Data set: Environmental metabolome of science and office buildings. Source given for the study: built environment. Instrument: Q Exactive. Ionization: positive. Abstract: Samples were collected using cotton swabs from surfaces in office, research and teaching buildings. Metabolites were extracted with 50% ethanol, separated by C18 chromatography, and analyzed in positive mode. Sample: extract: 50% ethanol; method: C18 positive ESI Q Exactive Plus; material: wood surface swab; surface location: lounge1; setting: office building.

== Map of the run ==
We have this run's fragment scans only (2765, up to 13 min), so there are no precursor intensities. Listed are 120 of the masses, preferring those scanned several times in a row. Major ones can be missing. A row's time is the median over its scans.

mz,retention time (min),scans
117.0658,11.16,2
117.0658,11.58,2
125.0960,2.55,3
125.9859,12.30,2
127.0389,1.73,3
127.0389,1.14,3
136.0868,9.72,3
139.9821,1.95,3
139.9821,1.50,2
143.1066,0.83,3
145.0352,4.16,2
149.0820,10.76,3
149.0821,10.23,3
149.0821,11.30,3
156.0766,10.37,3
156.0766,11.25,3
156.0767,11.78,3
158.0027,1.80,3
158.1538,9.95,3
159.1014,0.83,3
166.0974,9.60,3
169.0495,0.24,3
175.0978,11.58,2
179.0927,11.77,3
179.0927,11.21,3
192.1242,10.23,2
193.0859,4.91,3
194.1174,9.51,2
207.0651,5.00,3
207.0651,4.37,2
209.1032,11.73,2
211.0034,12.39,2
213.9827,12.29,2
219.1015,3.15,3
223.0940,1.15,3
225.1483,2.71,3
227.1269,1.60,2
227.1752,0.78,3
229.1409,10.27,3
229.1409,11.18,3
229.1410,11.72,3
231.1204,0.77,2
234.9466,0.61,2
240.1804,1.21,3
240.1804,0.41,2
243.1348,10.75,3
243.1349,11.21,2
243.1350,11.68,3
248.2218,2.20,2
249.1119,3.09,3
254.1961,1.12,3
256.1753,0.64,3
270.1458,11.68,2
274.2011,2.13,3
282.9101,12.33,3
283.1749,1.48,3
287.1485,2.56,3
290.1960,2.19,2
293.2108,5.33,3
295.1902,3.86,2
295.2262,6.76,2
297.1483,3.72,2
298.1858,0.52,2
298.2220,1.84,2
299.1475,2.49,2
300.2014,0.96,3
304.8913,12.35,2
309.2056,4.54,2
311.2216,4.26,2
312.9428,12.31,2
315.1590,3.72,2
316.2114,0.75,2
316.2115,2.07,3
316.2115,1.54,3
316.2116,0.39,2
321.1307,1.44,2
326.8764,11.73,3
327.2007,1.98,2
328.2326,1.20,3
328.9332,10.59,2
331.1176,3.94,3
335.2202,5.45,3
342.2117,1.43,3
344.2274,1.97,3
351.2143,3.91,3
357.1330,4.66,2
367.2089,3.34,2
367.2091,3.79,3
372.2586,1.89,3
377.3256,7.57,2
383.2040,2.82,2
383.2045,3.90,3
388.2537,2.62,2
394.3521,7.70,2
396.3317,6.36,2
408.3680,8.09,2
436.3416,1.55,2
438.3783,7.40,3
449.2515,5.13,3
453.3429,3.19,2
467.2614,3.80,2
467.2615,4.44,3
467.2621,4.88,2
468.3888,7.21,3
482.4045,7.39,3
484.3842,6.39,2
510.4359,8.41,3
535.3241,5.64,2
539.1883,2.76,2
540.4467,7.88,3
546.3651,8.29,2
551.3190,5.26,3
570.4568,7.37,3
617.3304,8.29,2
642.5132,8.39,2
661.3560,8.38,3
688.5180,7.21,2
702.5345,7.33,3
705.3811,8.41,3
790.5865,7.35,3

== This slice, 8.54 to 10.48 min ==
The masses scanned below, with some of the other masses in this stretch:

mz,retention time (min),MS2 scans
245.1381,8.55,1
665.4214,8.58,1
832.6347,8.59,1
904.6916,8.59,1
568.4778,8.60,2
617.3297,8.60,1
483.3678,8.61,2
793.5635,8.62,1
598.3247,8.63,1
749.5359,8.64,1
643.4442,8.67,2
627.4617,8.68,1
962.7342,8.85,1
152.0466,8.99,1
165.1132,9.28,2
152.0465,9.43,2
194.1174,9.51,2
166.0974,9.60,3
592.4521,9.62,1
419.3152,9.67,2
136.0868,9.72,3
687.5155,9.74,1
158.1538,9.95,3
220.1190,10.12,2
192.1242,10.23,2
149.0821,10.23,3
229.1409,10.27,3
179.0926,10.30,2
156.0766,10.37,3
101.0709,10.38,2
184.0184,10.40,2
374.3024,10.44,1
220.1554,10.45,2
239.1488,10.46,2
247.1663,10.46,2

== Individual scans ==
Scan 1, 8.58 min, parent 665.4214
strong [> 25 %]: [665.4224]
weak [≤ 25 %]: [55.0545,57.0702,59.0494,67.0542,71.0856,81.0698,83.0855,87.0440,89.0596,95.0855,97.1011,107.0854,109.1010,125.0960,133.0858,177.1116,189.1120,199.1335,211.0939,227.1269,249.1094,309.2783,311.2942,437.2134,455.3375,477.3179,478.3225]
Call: Best ion formula, uncertain: C35H62NaO10+.
Annotated peaks: 665.4224: C35H62NaO10+ (precursor) | 477.3179: C26H46NaO6+ | 455.3375: C26H47O6+ | 437.2134: C21H34NaO8+ | 311.2942: C20H39O2+ | 309.2783: C20H37O2+ | 249.1094: C12H18NaO4+ | 227.1269: C12H19O4+ | 211.0939: C9H16NaO4+ | 199.1335: C11H19O3+ | 189.1120: C9H17O4+ | 125.0960: C8H13O+ | 109.1010: C8H13+ | 107.0854: C8H11+ | 97.1011: C7H13+ | 95.0855: C7H11+ | 87.0440: C4H7O2+ | 83.0855: C6H11+ | 81.0698: C6H9+ | 71.0856: C5H11+ | 67.0542: C5H7+ | 59.0494: C3H7O+ | 57.0702: C4H9+ | 55.0545: C4H7+

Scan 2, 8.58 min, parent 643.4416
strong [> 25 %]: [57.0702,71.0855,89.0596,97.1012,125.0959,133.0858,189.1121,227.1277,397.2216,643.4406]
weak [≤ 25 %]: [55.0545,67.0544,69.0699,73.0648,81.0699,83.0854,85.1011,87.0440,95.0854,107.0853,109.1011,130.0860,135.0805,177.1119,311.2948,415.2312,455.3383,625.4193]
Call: Best ion formula, uncertain: C35H63O10+. (p = 0.58).
Annotated peaks: 643.4406: C35H63O10+ (precursor) | 415.2312: C21H35O8+ | 397.2216: C21H33O7+ | 311.2948: C20H39O2+ | 227.1277: C12H19O4+ | 189.1121: C9H17O4+ | 135.0805: C9H11O+ | 125.0959: C8H13O+ | 109.1011: C8H13+ | 107.0853: C8H11+ | 97.1012: C7H13+ | 95.0854: C7H11+ | 87.0440: C4H7O2+ | 85.1011: C6H13+ | 83.0854: C6H11+ | 81.0699: C6H9+ | 73.0648: C4H9O+ | 71.0855: C5H11+ | 69.0699: C5H9+ | 67.0544: C5H7+ | 57.0702: C4H9+ | 55.0545: C4H7+

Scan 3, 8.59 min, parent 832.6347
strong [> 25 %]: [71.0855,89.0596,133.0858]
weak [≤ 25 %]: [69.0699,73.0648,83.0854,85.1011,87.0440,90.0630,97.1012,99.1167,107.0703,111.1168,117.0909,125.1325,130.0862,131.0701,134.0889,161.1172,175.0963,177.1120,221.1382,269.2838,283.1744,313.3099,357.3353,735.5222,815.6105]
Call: Tentatively CCCCCCCCCCCCCCCCOCCOCCOCCOCCOCCOCCOCCOCCOCCOCCOCCOCCOCCO or a related isomer (C42H86O14, [M+NH4]+). (p = 0.56).
Annotated peaks: 313.3099: C20H41O2+ | 177.1120: C8H17O4+ | 133.0858: C6H13O3+ | 131.0701: C6H11O3+ | 117.0909: C6H13O2+ | 97.1012: C7H13+ | 89.0596: C4H9O2+ | 87.0440: C4H7O2+ | 85.1011: C6H13+ | 83.0854: C6H11+ | 73.0648: C4H9O+ | 71.0855: C5H11+

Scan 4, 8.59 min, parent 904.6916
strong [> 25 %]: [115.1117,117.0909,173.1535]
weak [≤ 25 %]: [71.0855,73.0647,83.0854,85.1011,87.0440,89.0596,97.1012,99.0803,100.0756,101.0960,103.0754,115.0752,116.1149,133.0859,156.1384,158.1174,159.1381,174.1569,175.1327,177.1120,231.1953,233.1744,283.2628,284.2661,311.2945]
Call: Best ion formula, uncertain: C46H98NO15+. (p = 0.66).
Structure candidates for C46H94O15 [M+NH4]+, most likely first: CCCCOCC(C)OCC(C)OCC(C)OCC(C)OCC(C)OCC(C)OCC(C)OCC(C)OCC(C)OCC(C)OCC(C)OCC(C)OCC(C)OCC(C)O, p=0.43 | CCCCOC(C)COC(C)COC(C)COC(C)COC(C)COC(C)COC(C)COC(C)COC(C)COC(C)COC(C)COC(C)COC(C)COC(C)CO, p=0.09 | other, p=0.48
Annotated peaks: 283.2628: C18H35O2+ | 233.1744: C12H25O4+ | 231.1953: C13H27O3+ | 175.1327: C9H19O3+ | 173.1535: C10H21O2+ | 156.1384: C9H18NO+ | 133.0859: C6H13O3+ | 117.0909: C6H13O2+ | 115.1117: C7H15O+ | 115.0752: C6H11O2+ | 103.0754: C5H11O2+ | 101.0960: C6H13O+ | 97.1012: C7H13+ | 89.0596: C4H9O2+ | 87.0440: C4H7O2+ | 85.1011: C6H13+ | 71.0855: C5H11+

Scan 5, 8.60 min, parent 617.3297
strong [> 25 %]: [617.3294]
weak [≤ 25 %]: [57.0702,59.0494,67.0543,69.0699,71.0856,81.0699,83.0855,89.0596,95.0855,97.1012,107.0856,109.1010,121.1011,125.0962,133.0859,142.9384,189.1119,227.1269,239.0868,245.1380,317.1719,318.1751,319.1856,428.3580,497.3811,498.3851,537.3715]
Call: Losses from the precursor: SO3 to 537.3715. Fragments with one fitting formula: 133.0859 C6H13O3+, 125.0962 C8H13O+, 121.1011 C9H13+, 109.1010 C8H13+, 107.0856 C8H11+, 97.1012 C7H13+, 95.0855 C7H11+, 89.0596 C4H9O2+, 83.0855 C6H11+, 81.0699 C6H9+, 71.0856 C5H11+, 69.0699 C5H9+, 67.0543 C5H7+, 59.0494 C3H7O+, 57.0702 C4H9+.

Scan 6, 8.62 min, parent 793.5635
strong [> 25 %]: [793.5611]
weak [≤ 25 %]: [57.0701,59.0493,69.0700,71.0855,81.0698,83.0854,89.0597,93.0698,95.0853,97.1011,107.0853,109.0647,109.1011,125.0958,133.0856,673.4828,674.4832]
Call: C40H82NaO13+; most likely C40H82O13 as [M+Na]+. No structure assigned. Another ion of the same compound would help confirm this. (p = 0.89).
Annotated peaks: 793.5611: C40H82NaO13+ (precursor) | 133.0856: C6H13O3+ | 125.0958: C8H13O+ | 109.1011: C8H13+ | 109.0647: C7H9O+ | 107.0853: C8H11+ | 97.1011: C7H13+ | 95.0853: C7H11+ | 93.0698: C7H9+ | 89.0597: C4H9O2+ | 83.0854: C6H11+ | 81.0698: C6H9+ | 71.0855: C5H11+ | 69.0700: C5H9+ | 59.0493: C3H7O+ | 57.0701: C4H9+

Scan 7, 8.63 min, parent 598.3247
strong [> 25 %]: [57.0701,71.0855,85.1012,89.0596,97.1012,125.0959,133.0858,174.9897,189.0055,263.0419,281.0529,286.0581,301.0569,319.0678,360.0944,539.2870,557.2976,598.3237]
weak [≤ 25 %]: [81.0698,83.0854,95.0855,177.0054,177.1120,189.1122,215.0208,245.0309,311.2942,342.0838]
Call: Formula candidates: C27H52NO11S+, score 0.26. Fragments with one fitting formula: 133.0858 C6H13O3+, 125.0959 C8H13O+, 97.1012 C7H13+, 95.0855 C7H11+, 89.0596 C4H9O2+, 85.1012 C6H13+, 83.0854 C6H11+, 81.0698 C6H9+, 71.0855 C5H11+, 57.0701 C4H9+.

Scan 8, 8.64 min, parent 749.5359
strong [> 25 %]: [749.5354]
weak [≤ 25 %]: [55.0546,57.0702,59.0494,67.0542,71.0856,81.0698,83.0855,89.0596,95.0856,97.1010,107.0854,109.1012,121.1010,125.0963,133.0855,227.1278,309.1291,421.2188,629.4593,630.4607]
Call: Tentatively CCCCCCCCCCCCCCCCOCCOCCOCCOCCOCCOCCOCCOCCOCCOCCOCCO or a related isomer (C38H78O12, [M+Na]+). Another ion of the same compound would help confirm this. (p = 0.51).
Annotated peaks: 749.5354: C38H78NaO12+ (precursor) | 629.4593: C33H66NaO9+ | 227.1278: C12H19O4+ | 133.0855: C6H13O3+ | 125.0963: C8H13O+ | 121.1010: C9H13+ | 109.1012: C8H13+ | 107.0854: C8H11+ | 97.1010: C7H13+ | 95.0856: C7H11+ | 89.0596: C4H9O2+ | 83.0855: C6H11+ | 81.0698: C6H9+ | 71.0856: C5H11+ | 67.0542: C5H7+ | 59.0494: C3H7O+ | 57.0702: C4H9+ | 55.0546: C4H7+

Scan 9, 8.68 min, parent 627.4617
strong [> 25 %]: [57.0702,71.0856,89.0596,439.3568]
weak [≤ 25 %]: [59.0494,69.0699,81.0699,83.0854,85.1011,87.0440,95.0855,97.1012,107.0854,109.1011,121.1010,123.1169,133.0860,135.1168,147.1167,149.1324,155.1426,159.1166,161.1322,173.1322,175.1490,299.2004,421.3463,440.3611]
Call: Composition C39H63O6+; not identified further. (p = 0.93).
Annotated peaks: 439.3568: C30H47O2+ | 421.3463: C30H45O+ | 299.2004: C20H27O2+ | 173.1322: C13H17+ | 161.1322: C12H17+ | 159.1166: C12H15+ | 155.1426: C10H19O+ | 149.1324: C11H17+ | 147.1167: C11H15+ | 135.1168: C10H15+ | 123.1169: C9H15+ | 121.1010: C9H13+ | 109.1011: C8H13+ | 107.0854: C8H11+ | 97.1012: C7H13+ | 95.0855: C7H11+ | 87.0440: C4H7O2+ | 85.1011: C6H13+ | 83.0854: C6H11+ | 81.0699: C6H9+ | 71.0856: C5H11+ | 69.0699: C5H9+ | 59.0494: C3H7O+ | 57.0702: C4H9+

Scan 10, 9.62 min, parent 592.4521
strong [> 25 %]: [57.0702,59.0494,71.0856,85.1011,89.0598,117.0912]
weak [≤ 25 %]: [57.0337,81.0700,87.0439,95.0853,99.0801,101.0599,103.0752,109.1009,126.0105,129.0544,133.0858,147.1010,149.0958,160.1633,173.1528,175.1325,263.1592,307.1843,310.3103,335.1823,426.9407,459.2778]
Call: Best ion formula, uncertain: C33H63NNaO6+. The call may need more than this one scan. (p = 0.56).
Annotated peaks: 310.3103: C20H40NO+ | 175.1325: C9H19O3+ | 147.1010: C7H15O3+ | 129.0544: C6H9O3+ | 117.0912: C6H13O2+ | 103.0752: C5H11O2+ | 95.0853: C7H11+ | 87.0439: C4H7O2+ | 85.1011: C6H13+ | 71.0856: C5H11+ | 59.0494: C3H7O+ | 57.0702: C4H9+

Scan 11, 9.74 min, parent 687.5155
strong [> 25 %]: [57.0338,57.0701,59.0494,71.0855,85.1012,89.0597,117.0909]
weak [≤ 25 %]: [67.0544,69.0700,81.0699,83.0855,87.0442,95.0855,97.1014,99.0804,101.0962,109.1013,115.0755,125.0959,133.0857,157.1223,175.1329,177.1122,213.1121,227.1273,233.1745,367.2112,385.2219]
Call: Formula candidates: C37H71N2O9+, score 0.15. Fragments with one fitting formula: 157.1223 C9H17O2+, 133.0857 C6H13O3+, 117.0909 C6H13O2+, 115.0755 C6H11O2+, 99.0804 C6H11O+, 97.1014 C7H13+, 95.0855 C7H11+, 89.0597 C4H9O2+, 87.0442 C4H7O2+, 85.1012 C6H13+, 81.0699 C6H9+, 71.0855 C5H11+, 59.0494 C3H7O+, 57.0701 C4H9+, 57.0338 C3H5O+.

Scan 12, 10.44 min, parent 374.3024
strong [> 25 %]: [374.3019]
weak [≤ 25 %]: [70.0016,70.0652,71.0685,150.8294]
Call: Composition C22H41NNaO2+; not identified further. Another ion of the same compound would help confirm this. (p = 0.98).
Annotated peaks: 374.3019: C22H41NNaO2+ (precursor) | 70.0652: C4H8N+

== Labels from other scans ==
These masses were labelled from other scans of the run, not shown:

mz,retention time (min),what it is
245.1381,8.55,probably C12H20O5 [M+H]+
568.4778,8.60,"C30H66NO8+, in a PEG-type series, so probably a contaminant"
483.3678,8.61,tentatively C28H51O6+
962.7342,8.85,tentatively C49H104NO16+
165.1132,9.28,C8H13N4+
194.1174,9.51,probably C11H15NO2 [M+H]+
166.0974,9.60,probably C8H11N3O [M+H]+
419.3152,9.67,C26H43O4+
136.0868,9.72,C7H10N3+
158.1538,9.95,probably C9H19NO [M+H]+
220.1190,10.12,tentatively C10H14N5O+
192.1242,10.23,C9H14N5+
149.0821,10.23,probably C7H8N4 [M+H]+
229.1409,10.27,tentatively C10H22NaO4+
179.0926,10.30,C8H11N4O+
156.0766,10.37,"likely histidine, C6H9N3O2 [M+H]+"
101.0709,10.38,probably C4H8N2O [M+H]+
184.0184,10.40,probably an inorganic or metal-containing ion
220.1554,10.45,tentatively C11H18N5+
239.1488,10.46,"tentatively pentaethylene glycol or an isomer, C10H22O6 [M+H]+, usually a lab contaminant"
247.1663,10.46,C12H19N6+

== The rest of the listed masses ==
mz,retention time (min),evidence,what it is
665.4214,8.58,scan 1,tentatively C35H62NaO10+
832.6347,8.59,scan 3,"tentatively CCCCCCCCCCCCCCCCOCCOCCOCCOCCOCCOCCOCCOCCOCCOCCOCCOCCOCCO or an isomer, C42H86O14 [M+NH4]+, usually a lab contaminant"
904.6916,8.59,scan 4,tentatively C46H98NO15+
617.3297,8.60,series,"probably a PEG-type polymer or detergent, one of a series with steps of C2H4O"
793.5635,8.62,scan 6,probably C40H82O13 [M+Na]+
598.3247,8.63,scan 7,not assigned
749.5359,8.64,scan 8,"tentatively CCCCCCCCCCCCCCCCOCCOCCOCCOCCOCCOCCOCCOCCOCCOCCOCCO or an isomer, C38H78O12 [M+Na]+, usually a lab contaminant"
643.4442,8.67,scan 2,tentatively C35H63O10+
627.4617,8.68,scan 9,C39H63O6+
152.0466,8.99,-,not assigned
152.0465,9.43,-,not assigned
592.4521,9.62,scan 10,tentatively C33H63NNaO6+
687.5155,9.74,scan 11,not assigned
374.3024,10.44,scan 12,probably C22H41NNaO2+